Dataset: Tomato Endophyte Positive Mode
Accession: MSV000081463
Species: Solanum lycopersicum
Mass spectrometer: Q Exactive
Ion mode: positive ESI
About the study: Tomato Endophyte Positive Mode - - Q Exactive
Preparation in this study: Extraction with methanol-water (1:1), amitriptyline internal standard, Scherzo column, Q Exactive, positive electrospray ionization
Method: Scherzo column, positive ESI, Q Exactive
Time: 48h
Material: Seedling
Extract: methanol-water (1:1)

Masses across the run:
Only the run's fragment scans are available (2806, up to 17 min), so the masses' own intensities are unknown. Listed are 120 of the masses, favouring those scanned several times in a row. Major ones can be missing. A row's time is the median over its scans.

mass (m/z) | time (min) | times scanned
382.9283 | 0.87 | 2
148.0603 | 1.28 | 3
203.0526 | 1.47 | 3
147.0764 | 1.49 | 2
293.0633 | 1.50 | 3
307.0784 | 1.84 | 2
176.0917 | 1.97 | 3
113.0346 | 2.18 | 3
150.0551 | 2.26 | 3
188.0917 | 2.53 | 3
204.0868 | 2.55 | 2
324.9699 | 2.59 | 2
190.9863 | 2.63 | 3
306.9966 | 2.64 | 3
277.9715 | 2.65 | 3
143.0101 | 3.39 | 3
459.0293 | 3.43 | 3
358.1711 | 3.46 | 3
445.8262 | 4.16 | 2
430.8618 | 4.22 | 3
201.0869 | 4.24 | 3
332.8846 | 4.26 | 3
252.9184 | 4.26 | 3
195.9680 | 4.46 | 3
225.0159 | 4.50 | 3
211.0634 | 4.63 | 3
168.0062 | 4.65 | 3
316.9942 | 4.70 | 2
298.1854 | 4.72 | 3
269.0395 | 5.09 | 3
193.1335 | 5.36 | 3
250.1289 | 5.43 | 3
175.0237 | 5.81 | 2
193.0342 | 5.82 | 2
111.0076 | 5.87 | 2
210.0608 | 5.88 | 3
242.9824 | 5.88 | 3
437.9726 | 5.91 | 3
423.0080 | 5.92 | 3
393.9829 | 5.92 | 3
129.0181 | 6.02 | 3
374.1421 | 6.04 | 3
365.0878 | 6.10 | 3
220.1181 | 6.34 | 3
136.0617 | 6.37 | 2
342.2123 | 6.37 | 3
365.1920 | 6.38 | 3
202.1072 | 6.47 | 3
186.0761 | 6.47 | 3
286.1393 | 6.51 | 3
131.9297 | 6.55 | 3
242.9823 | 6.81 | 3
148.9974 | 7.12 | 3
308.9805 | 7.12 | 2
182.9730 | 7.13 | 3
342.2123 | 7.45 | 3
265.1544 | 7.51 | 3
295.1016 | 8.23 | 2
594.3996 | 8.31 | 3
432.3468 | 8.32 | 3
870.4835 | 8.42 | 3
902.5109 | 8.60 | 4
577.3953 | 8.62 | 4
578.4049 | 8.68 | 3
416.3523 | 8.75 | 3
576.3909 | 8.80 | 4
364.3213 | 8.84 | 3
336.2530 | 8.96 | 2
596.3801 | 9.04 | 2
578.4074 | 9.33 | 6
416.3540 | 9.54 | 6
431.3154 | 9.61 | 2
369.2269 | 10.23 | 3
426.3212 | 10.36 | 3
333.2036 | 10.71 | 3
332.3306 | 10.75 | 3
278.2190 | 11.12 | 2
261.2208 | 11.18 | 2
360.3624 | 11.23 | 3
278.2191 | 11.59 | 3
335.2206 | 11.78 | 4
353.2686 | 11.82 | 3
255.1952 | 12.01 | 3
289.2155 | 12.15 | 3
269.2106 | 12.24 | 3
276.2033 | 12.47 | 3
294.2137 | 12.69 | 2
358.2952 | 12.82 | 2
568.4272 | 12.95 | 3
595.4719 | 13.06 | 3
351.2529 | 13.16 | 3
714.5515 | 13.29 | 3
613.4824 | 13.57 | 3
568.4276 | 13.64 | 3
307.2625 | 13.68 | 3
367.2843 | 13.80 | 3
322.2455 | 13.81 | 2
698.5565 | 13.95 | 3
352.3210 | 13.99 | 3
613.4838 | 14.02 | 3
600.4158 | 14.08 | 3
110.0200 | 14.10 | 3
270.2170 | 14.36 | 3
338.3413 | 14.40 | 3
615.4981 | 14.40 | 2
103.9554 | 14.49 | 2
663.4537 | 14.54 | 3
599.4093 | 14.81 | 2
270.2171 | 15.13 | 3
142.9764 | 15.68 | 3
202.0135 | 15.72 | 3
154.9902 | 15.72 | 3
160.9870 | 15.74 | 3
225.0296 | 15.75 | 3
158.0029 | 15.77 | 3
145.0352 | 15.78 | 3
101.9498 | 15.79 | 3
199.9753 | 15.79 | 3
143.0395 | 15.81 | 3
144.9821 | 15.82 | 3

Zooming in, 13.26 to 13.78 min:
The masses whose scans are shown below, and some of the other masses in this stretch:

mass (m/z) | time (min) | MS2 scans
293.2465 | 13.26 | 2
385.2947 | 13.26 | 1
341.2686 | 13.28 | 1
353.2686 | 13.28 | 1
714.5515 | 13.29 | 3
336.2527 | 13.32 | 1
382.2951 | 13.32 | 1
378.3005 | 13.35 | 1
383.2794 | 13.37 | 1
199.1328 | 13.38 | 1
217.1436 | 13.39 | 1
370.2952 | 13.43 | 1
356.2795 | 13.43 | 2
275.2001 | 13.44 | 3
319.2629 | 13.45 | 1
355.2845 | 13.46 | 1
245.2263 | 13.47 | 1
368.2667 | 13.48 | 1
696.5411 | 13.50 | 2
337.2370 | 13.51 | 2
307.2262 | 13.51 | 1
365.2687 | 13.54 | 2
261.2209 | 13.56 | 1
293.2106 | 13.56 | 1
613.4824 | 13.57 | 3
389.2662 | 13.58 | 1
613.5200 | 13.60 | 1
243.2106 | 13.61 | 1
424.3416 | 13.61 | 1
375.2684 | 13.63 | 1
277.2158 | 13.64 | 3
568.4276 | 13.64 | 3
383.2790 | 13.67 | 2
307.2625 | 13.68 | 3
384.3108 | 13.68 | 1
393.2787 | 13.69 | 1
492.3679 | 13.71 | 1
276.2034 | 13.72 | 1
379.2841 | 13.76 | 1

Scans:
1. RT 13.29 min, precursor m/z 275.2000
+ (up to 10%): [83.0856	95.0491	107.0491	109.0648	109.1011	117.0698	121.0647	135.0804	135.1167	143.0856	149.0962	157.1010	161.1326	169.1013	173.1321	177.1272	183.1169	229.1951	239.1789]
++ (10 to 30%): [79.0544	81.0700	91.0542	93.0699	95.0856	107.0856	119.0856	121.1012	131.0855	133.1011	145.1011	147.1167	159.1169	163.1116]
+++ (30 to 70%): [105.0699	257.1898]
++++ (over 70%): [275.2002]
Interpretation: Ion formula C18H27O2+; adduct and structure open. Class: Fatty Acyls. Possibly formed in the source.
Fragment ions: m/z 79.0544 C6H7+; m/z 81.0700 C6H9+; m/z 83.0856 C6H11+; m/z 91.0542 C7H7+; m/z 93.0699 C7H9+; m/z 95.0491 C6H7O+; m/z 95.0856 C7H11+; m/z 105.0699 C8H9+; m/z 107.0491 C7H7O+; m/z 107.0856 C8H11+; m/z 109.0648 C7H9O+; m/z 109.1011 C8H13+; m/z 117.0698 C9H9+; m/z 119.0856 C9H11+; m/z 121.0647 C8H9O+; m/z 131.0855 C10H11+; m/z 133.1011 C10H13+; m/z 135.0804 C9H11O+; m/z 135.1167 C10H15+; m/z 143.0856 C11H11+; m/z 145.1011 C11H13+; m/z 147.1167 C11H15+; m/z 149.0962 C10H13O+; m/z 157.1010 C12H13+; m/z 159.1169 C12H15+; m/z 161.1326 C12H17+; m/z 163.1116 C11H15O+; m/z 173.1321 C13H17+; m/z 177.1272 C12H17O+; m/z 229.1951 C17H25+; m/z 239.1789 C18H23+; m/z 257.1898 C18H25O+; m/z 275.2002 C18H27O2+ precursor

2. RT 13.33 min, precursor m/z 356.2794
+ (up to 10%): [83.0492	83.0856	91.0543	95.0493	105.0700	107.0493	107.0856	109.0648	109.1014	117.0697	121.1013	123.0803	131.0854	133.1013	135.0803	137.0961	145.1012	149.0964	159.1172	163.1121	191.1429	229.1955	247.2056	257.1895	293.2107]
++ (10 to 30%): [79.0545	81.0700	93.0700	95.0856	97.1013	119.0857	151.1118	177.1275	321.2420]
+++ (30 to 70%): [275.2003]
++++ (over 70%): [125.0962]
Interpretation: Ion formula C20H38NO4+; adduct and structure open. Class: Fatty Acyls.
Fragment ions: m/z 79.0545 C6H7+; m/z 81.0700 C6H9+; m/z 83.0492 C5H7O+; m/z 83.0856 C6H11+; m/z 91.0543 C7H7+; m/z 93.0700 C7H9+; m/z 95.0493 C6H7O+; m/z 95.0856 C7H11+; m/z 97.1013 C7H13+; m/z 105.0700 C8H9+; m/z 107.0493 C7H7O+; m/z 107.0856 C8H11+; m/z 109.0648 C7H9O+; m/z 109.1014 C8H13+; m/z 117.0697 C9H9+; m/z 119.0857 C9H11+; m/z 123.0803 C8H11O+; m/z 125.0962 C8H13O+; m/z 131.0854 C10H11+; m/z 133.1013 C10H13+; m/z 135.0803 C9H11O+; m/z 137.0961 C9H13O+; m/z 145.1012 C11H13+; m/z 149.0964 C10H13O+; m/z 151.1118 C10H15O+; m/z 159.1172 C12H15+; m/z 163.1121 C11H15O+; m/z 177.1275 C12H17O+; m/z 191.1429 C13H19O+; m/z 229.1955 C17H25+; m/z 247.2056 C17H27O+; m/z 257.1895 C18H25O+; m/z 275.2003 C18H27O2+; m/z 293.2107 C18H29O3+; m/z 321.2420 C20H33O3+

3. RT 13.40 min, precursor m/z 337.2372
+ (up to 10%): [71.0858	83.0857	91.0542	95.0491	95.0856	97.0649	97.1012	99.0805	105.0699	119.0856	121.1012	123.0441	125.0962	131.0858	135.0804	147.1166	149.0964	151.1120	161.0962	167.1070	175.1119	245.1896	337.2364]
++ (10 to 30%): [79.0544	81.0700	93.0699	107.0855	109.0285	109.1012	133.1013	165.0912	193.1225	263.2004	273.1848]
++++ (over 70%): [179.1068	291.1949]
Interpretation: Ion formula C20H33O4+; adduct and structure open.
Fragment ions: m/z 71.0858 C5H11+; m/z 79.0544 C6H7+; m/z 81.0700 C6H9+; m/z 91.0542 C7H7+; m/z 93.0699 C7H9+; m/z 95.0856 C7H11+; m/z 97.0649 C6H9O+; m/z 97.1012 C7H13+; m/z 99.0805 C6H11O+; m/z 105.0699 C8H9+; m/z 107.0855 C8H11+; m/z 109.0285 C6H5O2+; m/z 109.1012 C8H13+; m/z 119.0856 C9H11+; m/z 123.0441 C7H7O2+; m/z 125.0962 C8H13O+; m/z 133.1013 C10H13+; m/z 165.0912 C10H13O2+; m/z 175.1119 C12H15O+; m/z 179.1068 C11H15O2+; m/z 193.1225 C12H17O2+; m/z 245.1896 C17H25O+; m/z 263.2004 C17H27O2+; m/z 273.1848 C18H25O2+; m/z 291.1949 C18H27O3+; m/z 337.2364 C20H33O4+ precursor

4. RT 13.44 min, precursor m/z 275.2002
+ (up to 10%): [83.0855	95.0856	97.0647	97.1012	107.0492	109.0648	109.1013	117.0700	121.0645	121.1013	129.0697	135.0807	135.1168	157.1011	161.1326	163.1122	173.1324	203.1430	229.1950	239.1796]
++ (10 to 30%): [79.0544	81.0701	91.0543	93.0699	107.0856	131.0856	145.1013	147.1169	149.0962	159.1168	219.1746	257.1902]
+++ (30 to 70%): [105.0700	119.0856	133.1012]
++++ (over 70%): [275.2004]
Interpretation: Ion formula C18H27O2+; adduct and structure open. Class: Fatty Acyls. Possibly formed in the source.
Fragment ions: m/z 79.0544 C6H7+; m/z 81.0701 C6H9+; m/z 83.0855 C6H11+; m/z 91.0543 C7H7+; m/z 93.0699 C7H9+; m/z 95.0856 C7H11+; m/z 97.0647 C6H9O+; m/z 97.1012 C7H13+; m/z 105.0700 C8H9+; m/z 107.0492 C7H7O+; m/z 107.0856 C8H11+; m/z 109.0648 C7H9O+; m/z 109.1013 C8H13+; m/z 117.0700 C9H9+; m/z 119.0856 C9H11+; m/z 121.0645 C8H9O+; m/z 129.0697 C10H9+; m/z 131.0856 C10H11+; m/z 133.1012 C10H13+; m/z 135.0807 C9H11O+; m/z 135.1168 C10H15+; m/z 145.1013 C11H13+; m/z 147.1169 C11H15+; m/z 149.0962 C10H13O+; m/z 157.1011 C12H13+; m/z 159.1168 C12H15+; m/z 161.1326 C12H17+; m/z 163.1122 C11H15O+; m/z 173.1324 C13H17+; m/z 203.1430 C14H19O+; m/z 219.1746 C15H23O+; m/z 229.1950 C17H25+; m/z 239.1796 C18H23+; m/z 257.1902 C18H25O+; m/z 275.2004 C18H27O2+ precursor

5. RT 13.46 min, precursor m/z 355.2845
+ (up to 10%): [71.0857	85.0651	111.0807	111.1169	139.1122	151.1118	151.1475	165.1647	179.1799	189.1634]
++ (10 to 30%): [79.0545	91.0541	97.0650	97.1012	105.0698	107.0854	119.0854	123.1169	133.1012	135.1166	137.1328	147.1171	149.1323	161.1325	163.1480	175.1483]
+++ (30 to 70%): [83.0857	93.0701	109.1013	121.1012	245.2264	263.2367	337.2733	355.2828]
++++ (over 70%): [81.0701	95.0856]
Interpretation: Ion C21H39O4+, likely [M+H]+ of C21H38O4; structure open.
Fragment ions: m/z 71.0857 C5H11+; m/z 79.0545 C6H7+; m/z 81.0701 C6H9+; m/z 83.0857 C6H11+; m/z 91.0541 C7H7+; m/z 93.0701 C7H9+; m/z 95.0856 C7H11+; m/z 97.0650 C6H9O+; m/z 97.1012 C7H13+; m/z 105.0698 C8H9+; m/z 107.0854 C8H11+; m/z 109.1013 C8H13+; m/z 111.0807 C7H11O+; m/z 111.1169 C8H15+; m/z 119.0854 C9H11+; m/z 123.1169 C9H15+; m/z 133.1012 C10H13+; m/z 135.1166 C10H15+; m/z 137.1328 C10H17+; m/z 147.1171 C11H15+; m/z 149.1323 C11H17+; m/z 151.1475 C11H19+; m/z 161.1325 C12H17+; m/z 163.1480 C12H19+; m/z 165.1647 C12H21+; m/z 175.1483 C13H19+; m/z 189.1634 C14H21+; m/z 245.2264 C18H29+; m/z 263.2367 C18H31O+; m/z 337.2733 C21H37O3+; m/z 355.2828 C21H39O4+ precursor

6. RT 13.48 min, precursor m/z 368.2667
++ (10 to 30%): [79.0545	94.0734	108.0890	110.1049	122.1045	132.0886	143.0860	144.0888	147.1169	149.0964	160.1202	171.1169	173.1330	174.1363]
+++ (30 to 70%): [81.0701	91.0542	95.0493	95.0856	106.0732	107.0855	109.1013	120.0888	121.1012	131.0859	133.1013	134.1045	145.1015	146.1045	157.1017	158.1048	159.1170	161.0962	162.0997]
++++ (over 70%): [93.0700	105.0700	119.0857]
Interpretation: Low-mass fragments fit 173.1330 C13H17+, 171.1169 C13H15+, 159.1170 C12H15+, 157.1017 C12H13+, 149.0964 C10H13O+, 147.1169 C11H15+, 145.1015 C11H13+, 143.0860 C11H11+, 133.1013 C10H13+, 131.0859 C10H11+, 119.0857 C9H11+, 109.1013 C8H13+, 107.0855 C8H11+, 105.0700 C8H9+, 95.0856 C7H11+, 95.0493 C6H7O+, 93.0700 C7H9+, 91.0542 C7H7+, 81.0701 C6H9+, 79.0545 C6H7+. Commonly read as 91.0542 (benzyl or tropylium), though other structures fit.

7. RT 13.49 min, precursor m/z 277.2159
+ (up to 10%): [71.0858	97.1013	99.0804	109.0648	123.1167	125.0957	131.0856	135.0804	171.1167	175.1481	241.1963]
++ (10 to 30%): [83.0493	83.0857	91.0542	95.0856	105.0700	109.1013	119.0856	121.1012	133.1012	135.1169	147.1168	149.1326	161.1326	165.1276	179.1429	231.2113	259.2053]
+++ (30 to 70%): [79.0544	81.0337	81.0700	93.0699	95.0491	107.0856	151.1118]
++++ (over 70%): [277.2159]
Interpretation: Ion formula C18H29O2+; adduct and structure open.
Fragment ions: m/z 71.0858 C5H11+; m/z 79.0544 C6H7+; m/z 81.0337 C5H5O+; m/z 81.0700 C6H9+; m/z 83.0493 C5H7O+; m/z 83.0857 C6H11+; m/z 91.0542 C7H7+; m/z 93.0699 C7H9+; m/z 95.0491 C6H7O+; m/z 95.0856 C7H11+; m/z 97.1013 C7H13+; m/z 99.0804 C6H11O+; m/z 105.0700 C8H9+; m/z 107.0856 C8H11+; m/z 109.0648 C7H9O+; m/z 109.1013 C8H13+; m/z 119.0856 C9H11+; m/z 123.1167 C9H15+; m/z 125.0957 C8H13O+; m/z 131.0856 C10H11+; m/z 133.1012 C10H13+; m/z 135.0804 C9H11O+; m/z 135.1169 C10H15+; m/z 147.1168 C11H15+; m/z 149.1326 C11H17+; m/z 151.1118 C10H15O+; m/z 161.1326 C12H17+; m/z 165.1276 C11H17O+; m/z 175.1481 C13H19+; m/z 179.1429 C12H19O+; m/z 231.2113 C17H27+; m/z 259.2053 C18H27O+; m/z 277.2159 C18H29O2+ precursor

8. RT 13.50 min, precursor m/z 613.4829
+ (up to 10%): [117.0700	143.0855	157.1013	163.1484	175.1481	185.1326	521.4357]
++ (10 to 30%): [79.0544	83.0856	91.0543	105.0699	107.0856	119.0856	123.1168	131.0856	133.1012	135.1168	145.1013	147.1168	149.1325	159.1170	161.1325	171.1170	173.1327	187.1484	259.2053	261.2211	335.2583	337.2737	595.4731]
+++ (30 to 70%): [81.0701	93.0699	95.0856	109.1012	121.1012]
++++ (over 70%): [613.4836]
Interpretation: Ion C39H65O5+, likely [M+H]+ of C39H64O5; structure open. Class: Glycerolipids.
Fragment ions: m/z 79.0544 C6H7+; m/z 81.0701 C6H9+; m/z 83.0856 C6H11+; m/z 91.0543 C7H7+; m/z 93.0699 C7H9+; m/z 95.0856 C7H11+; m/z 105.0699 C8H9+; m/z 107.0856 C8H11+; m/z 109.1012 C8H13+; m/z 117.0700 C9H9+; m/z 119.0856 C9H11+; m/z 123.1168 C9H15+; m/z 131.0856 C10H11+; m/z 133.1012 C10H13+; m/z 135.1168 C10H15+; m/z 143.0855 C11H11+; m/z 145.1013 C11H13+; m/z 147.1168 C11H15+; m/z 149.1325 C11H17+; m/z 157.1013 C12H13+; m/z 159.1170 C12H15+; m/z 161.1325 C12H17+; m/z 163.1484 C12H19+; m/z 171.1170 C13H15+; m/z 173.1327 C13H17+; m/z 175.1481 C13H19+; m/z 185.1326 C14H17+; m/z 187.1484 C14H19+; m/z 259.2053 C18H27O+; m/z 261.2211 C18H29O+; m/z 335.2583 C21H35O3+; m/z 337.2737 C21H37O3+; m/z 521.4357 C36H57O2+; m/z 595.4731 C39H63O4+; m/z 613.4836 C39H65O5+ precursor

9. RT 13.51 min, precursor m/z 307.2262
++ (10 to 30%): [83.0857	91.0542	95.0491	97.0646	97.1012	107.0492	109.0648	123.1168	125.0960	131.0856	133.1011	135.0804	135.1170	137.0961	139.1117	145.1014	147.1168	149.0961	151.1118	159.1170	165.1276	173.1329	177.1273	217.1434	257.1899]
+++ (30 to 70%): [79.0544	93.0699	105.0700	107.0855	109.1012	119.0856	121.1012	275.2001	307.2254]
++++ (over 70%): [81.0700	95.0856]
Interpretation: A weak lead: MG 16:3, C19H32O4, [M+H-H2O]+.
Fragment ions: m/z 79.0544 C6H7+; m/z 81.0700 C6H9+; m/z 83.0857 C6H11+; m/z 91.0542 C7H7+; m/z 93.0699 C7H9+; m/z 95.0491 C6H7O+; m/z 95.0856 C7H11+; m/z 97.0646 C6H9O+; m/z 97.1012 C7H13+; m/z 105.0700 C8H9+; m/z 107.0492 C7H7O+; m/z 107.0855 C8H11+; m/z 109.0648 C7H9O+; m/z 109.1012 C8H13+; m/z 119.0856 C9H11+; m/z 123.1168 C9H15+; m/z 125.0960 C8H13O+; m/z 131.0856 C10H11+; m/z 133.1011 C10H13+; m/z 135.0804 C9H11O+; m/z 135.1170 C10H15+; m/z 137.0961 C9H13O+; m/z 139.1117 C9H15O+; m/z 145.1014 C11H13+; m/z 147.1168 C11H15+; m/z 149.0961 C10H13O+; m/z 151.1118 C10H15O+; m/z 159.1170 C12H15+; m/z 165.1276 C11H17O+; m/z 173.1329 C13H17+; m/z 177.1273 C12H17O+; m/z 257.1899 C18H25O+; m/z 275.2001 C18H27O2+; m/z 307.2254 C19H31O3+ precursor

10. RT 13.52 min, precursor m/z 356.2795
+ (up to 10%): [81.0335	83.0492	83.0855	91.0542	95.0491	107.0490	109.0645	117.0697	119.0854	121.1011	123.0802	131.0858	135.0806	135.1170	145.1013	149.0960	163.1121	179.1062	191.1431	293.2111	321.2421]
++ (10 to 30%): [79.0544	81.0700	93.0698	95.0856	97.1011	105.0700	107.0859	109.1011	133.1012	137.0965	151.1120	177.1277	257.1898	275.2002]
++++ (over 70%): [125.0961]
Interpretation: Ion formula C20H38NO4+; adduct and structure open. Class: Fatty Acyls.
Fragment ions: m/z 79.0544 C6H7+; m/z 81.0700 C6H9+; m/z 83.0492 C5H7O+; m/z 83.0855 C6H11+; m/z 91.0542 C7H7+; m/z 93.0698 C7H9+; m/z 95.0491 C6H7O+; m/z 95.0856 C7H11+; m/z 97.1011 C7H13+; m/z 105.0700 C8H9+; m/z 107.0490 C7H7O+; m/z 107.0859 C8H11+; m/z 109.1011 C8H13+; m/z 117.0697 C9H9+; m/z 119.0854 C9H11+; m/z 123.0802 C8H11O+; m/z 125.0961 C8H13O+; m/z 131.0858 C10H11+; m/z 133.1012 C10H13+; m/z 135.1170 C10H15+; m/z 137.0965 C9H13O+; m/z 145.1013 C11H13+; m/z 149.0960 C10H13O+; m/z 151.1120 C10H15O+; m/z 177.1277 C12H17O+; m/z 191.1431 C13H19O+; m/z 257.1898 C18H25O+; m/z 275.2002 C18H27O2+; m/z 293.2111 C18H29O3+; m/z 321.2421 C20H33O3+

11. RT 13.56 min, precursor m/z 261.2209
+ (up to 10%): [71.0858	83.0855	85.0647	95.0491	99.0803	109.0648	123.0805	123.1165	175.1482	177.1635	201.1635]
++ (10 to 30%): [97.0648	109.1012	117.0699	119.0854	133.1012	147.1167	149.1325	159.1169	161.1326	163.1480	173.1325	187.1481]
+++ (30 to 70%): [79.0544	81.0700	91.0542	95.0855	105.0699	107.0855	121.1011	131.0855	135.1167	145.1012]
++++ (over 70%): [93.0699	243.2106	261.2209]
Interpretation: Ion formula C18H29O+; adduct and structure open.
Fragment ions: m/z 71.0858 C5H11+; m/z 79.0544 C6H7+; m/z 81.0700 C6H9+; m/z 83.0855 C6H11+; m/z 85.0647 C5H9O+; m/z 91.0542 C7H7+; m/z 93.0699 C7H9+; m/z 95.0491 C6H7O+; m/z 95.0855 C7H11+; m/z 97.0648 C6H9O+; m/z 99.0803 C6H11O+; m/z 105.0699 C8H9+; m/z 107.0855 C8H11+; m/z 109.0648 C7H9O+; m/z 109.1012 C8H13+; m/z 117.0699 C9H9+; m/z 119.0854 C9H11+; m/z 123.0805 C8H11O+; m/z 123.1165 C9H15+; m/z 131.0855 C10H11+; m/z 133.1012 C10H13+; m/z 135.1167 C10H15+; m/z 145.1012 C11H13+; m/z 147.1167 C11H15+; m/z 149.1325 C11H17+; m/z 159.1169 C12H15+; m/z 161.1326 C12H17+; m/z 163.1480 C12H19+; m/z 173.1325 C13H17+; m/z 175.1482 C13H19+; m/z 177.1635 C13H21+; m/z 187.1481 C14H19+; m/z 201.1635 C15H21+; m/z 243.2106 C18H27+; m/z 261.2209 C18H29O+ precursor

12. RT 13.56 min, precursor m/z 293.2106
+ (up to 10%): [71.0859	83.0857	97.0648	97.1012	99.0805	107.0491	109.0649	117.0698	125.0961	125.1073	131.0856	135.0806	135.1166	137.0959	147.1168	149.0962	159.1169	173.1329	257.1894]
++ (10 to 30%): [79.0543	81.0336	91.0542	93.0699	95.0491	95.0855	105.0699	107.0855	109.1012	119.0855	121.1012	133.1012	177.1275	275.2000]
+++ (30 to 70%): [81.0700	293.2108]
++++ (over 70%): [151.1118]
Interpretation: Ion formula C18H29O3+; adduct and structure open.
Fragment ions: m/z 71.0859 C5H11+; m/z 79.0543 C6H7+; m/z 81.0336 C5H5O+; m/z 81.0700 C6H9+; m/z 83.0857 C6H11+; m/z 91.0542 C7H7+; m/z 93.0699 C7H9+; m/z 95.0491 C6H7O+; m/z 95.0855 C7H11+; m/z 97.0648 C6H9O+; m/z 97.1012 C7H13+; m/z 99.0805 C6H11O+; m/z 105.0699 C8H9+; m/z 107.0491 C7H7O+; m/z 107.0855 C8H11+; m/z 109.0649 C7H9O+; m/z 109.1012 C8H13+; m/z 117.0698 C9H9+; m/z 119.0855 C9H11+; m/z 125.0961 C8H13O+; m/z 131.0856 C10H11+; m/z 133.1012 C10H13+; m/z 135.0806 C9H11O+; m/z 135.1166 C10H15+; m/z 137.0959 C9H13O+; m/z 147.1168 C11H15+; m/z 149.0962 C10H13O+; m/z 151.1118 C10H15O+; m/z 159.1169 C12H15+; m/z 173.1329 C13H17+; m/z 177.1275 C12H17O+; m/z 257.1894 C18H25O+; m/z 275.2000 C18H27O2+; m/z 293.2108 C18H29O3+ precursor

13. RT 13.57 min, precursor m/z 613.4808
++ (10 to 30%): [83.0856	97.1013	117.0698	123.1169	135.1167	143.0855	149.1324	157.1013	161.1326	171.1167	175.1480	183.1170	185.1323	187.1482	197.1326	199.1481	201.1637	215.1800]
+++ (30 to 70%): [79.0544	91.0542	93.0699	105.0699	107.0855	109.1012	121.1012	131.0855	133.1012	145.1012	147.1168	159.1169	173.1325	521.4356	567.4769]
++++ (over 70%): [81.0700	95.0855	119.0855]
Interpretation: Ion formula C39H65O5+; adduct and structure open.
Fragment ions: m/z 79.0544 C6H7+; m/z 81.0700 C6H9+; m/z 83.0856 C6H11+; m/z 91.0542 C7H7+; m/z 93.0699 C7H9+; m/z 95.0855 C7H11+; m/z 97.1013 C7H13+; m/z 105.0699 C8H9+; m/z 107.0855 C8H11+; m/z 109.1012 C8H13+; m/z 117.0698 C9H9+; m/z 119.0855 C9H11+; m/z 123.1169 C9H15+; m/z 131.0855 C10H11+; m/z 133.1012 C10H13+; m/z 135.1167 C10H15+; m/z 143.0855 C11H11+; m/z 145.1012 C11H13+; m/z 147.1168 C11H15+; m/z 149.1324 C11H17+; m/z 157.1013 C12H13+; m/z 159.1169 C12H15+; m/z 161.1326 C12H17+; m/z 171.1167 C13H15+; m/z 173.1325 C13H17+; m/z 175.1480 C13H19+; m/z 183.1170 C14H15+; m/z 185.1323 C14H17+; m/z 187.1482 C14H19+; m/z 197.1326 C15H17+; m/z 199.1481 C15H19+; m/z 201.1637 C15H21+; m/z 215.1800 C16H23+; m/z 521.4356 C36H57O2+; m/z 567.4769 C38H63O3+

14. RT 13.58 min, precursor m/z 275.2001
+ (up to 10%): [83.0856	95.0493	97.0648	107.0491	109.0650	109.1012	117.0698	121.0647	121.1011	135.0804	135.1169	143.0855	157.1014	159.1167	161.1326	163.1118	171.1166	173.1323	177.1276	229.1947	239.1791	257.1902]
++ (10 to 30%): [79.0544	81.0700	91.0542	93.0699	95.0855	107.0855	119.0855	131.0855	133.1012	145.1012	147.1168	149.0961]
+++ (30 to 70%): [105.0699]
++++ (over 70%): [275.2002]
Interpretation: Ion formula C18H27O2+; adduct and structure open. Class: Fatty Acyls.
Fragment ions: m/z 79.0544 C6H7+; m/z 81.0700 C6H9+; m/z 83.0856 C6H11+; m/z 91.0542 C7H7+; m/z 93.0699 C7H9+; m/z 95.0493 C6H7O+; m/z 95.0855 C7H11+; m/z 97.0648 C6H9O+; m/z 105.0699 C8H9+; m/z 107.0491 C7H7O+; m/z 107.0855 C8H11+; m/z 109.0650 C7H9O+; m/z 109.1012 C8H13+; m/z 117.0698 C9H9+; m/z 119.0855 C9H11+; m/z 121.0647 C8H9O+; m/z 131.0855 C10H11+; m/z 133.1012 C10H13+; m/z 135.0804 C9H11O+; m/z 135.1169 C10H15+; m/z 143.0855 C11H11+; m/z 145.1012 C11H13+; m/z 147.1168 C11H15+; m/z 149.0961 C10H13O+; m/z 157.1014 C12H13+; m/z 159.1167 C12H15+; m/z 161.1326 C12H17+; m/z 163.1118 C11H15O+; m/z 171.1166 C13H15+; m/z 173.1323 C13H17+; m/z 177.1276 C12H17O+; m/z 229.1947 C17H25+; m/z 239.1791 C18H23+; m/z 257.1902 C18H25O+; m/z 275.2002 C18H27O2+ precursor

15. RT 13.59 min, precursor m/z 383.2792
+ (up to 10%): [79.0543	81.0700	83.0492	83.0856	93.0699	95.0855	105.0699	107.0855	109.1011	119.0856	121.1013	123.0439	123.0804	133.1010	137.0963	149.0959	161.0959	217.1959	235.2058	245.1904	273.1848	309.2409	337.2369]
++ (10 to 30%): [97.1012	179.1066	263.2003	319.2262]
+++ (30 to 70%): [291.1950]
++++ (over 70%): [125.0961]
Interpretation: Ion C22H39O5+, likely [M+H]+ of C22H38O5; structure open.
Fragment ions: m/z 79.0543 C6H7+; m/z 81.0700 C6H9+; m/z 93.0699 C7H9+; m/z 95.0855 C7H11+; m/z 97.1012 C7H13+; m/z 107.0855 C8H11+; m/z 125.0961 C8H13O+; m/z 133.1010 C10H13+; m/z 179.1066 C11H15O2+; m/z 263.2003 C17H27O2+; m/z 319.2262 C20H31O3+; m/z 337.2369 C20H33O4+

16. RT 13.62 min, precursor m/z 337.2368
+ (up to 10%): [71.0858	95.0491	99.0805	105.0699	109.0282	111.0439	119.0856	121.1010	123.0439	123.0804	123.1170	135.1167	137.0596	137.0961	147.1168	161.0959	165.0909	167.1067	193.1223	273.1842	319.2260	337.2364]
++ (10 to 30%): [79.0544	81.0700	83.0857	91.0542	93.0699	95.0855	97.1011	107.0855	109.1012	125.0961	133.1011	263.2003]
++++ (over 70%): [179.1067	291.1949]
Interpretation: Ion formula C20H33O4+; adduct and structure open.
Fragment ions: m/z 71.0858 C5H11+; m/z 79.0544 C6H7+; m/z 81.0700 C6H9+; m/z 83.0857 C6H11+; m/z 91.0542 C7H7+; m/z 93.0699 C7H9+; m/z 95.0491 C6H7O+; m/z 95.0855 C7H11+; m/z 97.1011 C7H13+; m/z 99.0805 C6H11O+; m/z 105.0699 C8H9+; m/z 107.0855 C8H11+; m/z 109.0282 C6H5O2+; m/z 109.1012 C8H13+; m/z 111.0439 C6H7O2+; m/z 119.0856 C9H11+; m/z 123.0439 C7H7O2+; m/z 123.0804 C8H11O+; m/z 123.1170 C9H15+; m/z 125.0961 C8H13O+; m/z 133.1011 C10H13+; m/z 135.1167 C10H15+; m/z 137.0596 C8H9O2+; m/z 137.0961 C9H13O+; m/z 147.1168 C11H15+; m/z 161.0959 C11H13O+; m/z 165.0909 C10H13O2+; m/z 167.1067 C10H15O2+; m/z 179.1067 C11H15O2+; m/z 193.1223 C12H17O2+; m/z 263.2003 C17H27O2+; m/z 273.1842 C18H25O2+; m/z 291.1949 C18H27O3+; m/z 319.2260 C20H31O3+; m/z 337.2364 C20H33O4+ precursor

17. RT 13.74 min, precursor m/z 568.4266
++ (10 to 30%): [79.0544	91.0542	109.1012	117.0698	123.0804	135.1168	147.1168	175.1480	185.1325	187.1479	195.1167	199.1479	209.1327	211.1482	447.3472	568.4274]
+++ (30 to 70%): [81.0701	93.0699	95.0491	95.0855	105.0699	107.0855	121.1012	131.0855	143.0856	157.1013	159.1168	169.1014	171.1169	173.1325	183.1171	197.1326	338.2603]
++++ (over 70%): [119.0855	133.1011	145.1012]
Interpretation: Low-mass fragments fit 173.1325 C13H17+, 171.1169 C13H15+, 169.1014 C13H13+, 159.1168 C12H15+, 157.1013 C12H13+, 147.1168 C11H15+, 145.1012 C11H13+, 143.0856 C11H11+, 135.1168 C10H15+, 133.1011 C10H13+, 131.0855 C10H11+, 123.0804 C8H11O+, 119.0855 C9H11+, 117.0698 C9H9+, 109.1012 C8H13+, 107.0855 C8H11+, 105.0699 C8H9+, 95.0855 C7H11+, 95.0491 C6H7O+, 93.0699 C7H9+, 91.0542 C7H7+, 81.0701 C6H9+, 79.0544 C6H7+. Commonly read as 91.0542 (benzyl or tropylium), though other structures fit. Formula candidates: C36H59NO2P+, score 0.11.

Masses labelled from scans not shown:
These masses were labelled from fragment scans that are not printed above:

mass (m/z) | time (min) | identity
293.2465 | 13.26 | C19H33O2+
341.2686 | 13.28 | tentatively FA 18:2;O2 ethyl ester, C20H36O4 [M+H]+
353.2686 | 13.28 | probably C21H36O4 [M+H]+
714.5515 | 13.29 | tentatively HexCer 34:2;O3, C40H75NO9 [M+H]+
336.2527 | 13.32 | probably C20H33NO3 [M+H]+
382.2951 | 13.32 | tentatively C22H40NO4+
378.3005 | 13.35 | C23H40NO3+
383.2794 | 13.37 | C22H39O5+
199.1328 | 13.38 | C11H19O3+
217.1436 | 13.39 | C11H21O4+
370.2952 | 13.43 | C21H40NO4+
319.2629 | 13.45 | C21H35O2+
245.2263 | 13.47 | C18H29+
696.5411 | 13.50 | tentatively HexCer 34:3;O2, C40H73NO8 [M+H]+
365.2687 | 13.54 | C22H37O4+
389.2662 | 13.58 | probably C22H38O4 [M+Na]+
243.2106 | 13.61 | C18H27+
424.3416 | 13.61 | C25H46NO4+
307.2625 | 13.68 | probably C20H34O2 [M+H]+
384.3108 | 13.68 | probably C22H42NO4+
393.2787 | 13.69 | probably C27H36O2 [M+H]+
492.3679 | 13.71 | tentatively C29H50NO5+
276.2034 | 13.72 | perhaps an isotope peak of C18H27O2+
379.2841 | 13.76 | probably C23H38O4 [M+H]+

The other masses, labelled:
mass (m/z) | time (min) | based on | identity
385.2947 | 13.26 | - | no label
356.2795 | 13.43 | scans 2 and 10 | C20H38NO4+
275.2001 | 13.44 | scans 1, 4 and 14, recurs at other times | C18H27O2+ (perhaps background, or a peak's tail)
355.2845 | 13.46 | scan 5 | probably C21H38O4 [M+H]+
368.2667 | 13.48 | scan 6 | no label
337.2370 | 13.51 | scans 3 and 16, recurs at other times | C20H33O4+ (perhaps background, or a peak's tail)
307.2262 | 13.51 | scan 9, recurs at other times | tentatively MG 16:3, C19H32O4 [M+H-H2O]+ (perhaps background, or a peak's tail)
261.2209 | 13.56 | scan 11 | C18H29O+
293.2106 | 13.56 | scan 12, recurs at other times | C18H29O3+ (perhaps background, or a peak's tail)
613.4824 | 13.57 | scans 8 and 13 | probably C39H64O5 [M+H]+
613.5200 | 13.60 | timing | probably [2M+H]+ of the molecule that gives 307.2625 (C20H34O2)
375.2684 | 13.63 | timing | probably [M+H-H2O]+ of the molecule that gives 393.2787 (C27H36O2)
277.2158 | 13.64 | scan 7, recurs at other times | C18H29O2+ (perhaps background, or a peak's tail)
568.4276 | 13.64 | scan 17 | no label
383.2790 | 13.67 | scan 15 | probably C22H38O5 [M+H]+

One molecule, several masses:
- At 13.68 min, 2 masses probably come from one molecule, C20H34O2: 307.2625 [M+H]+ and 613.5200 [2M+H]+.
- At 13.69 min, 2 masses probably come from one molecule, C27H36O2: 393.2787 [M+H]+ and 375.2684 [M+H-H2O]+.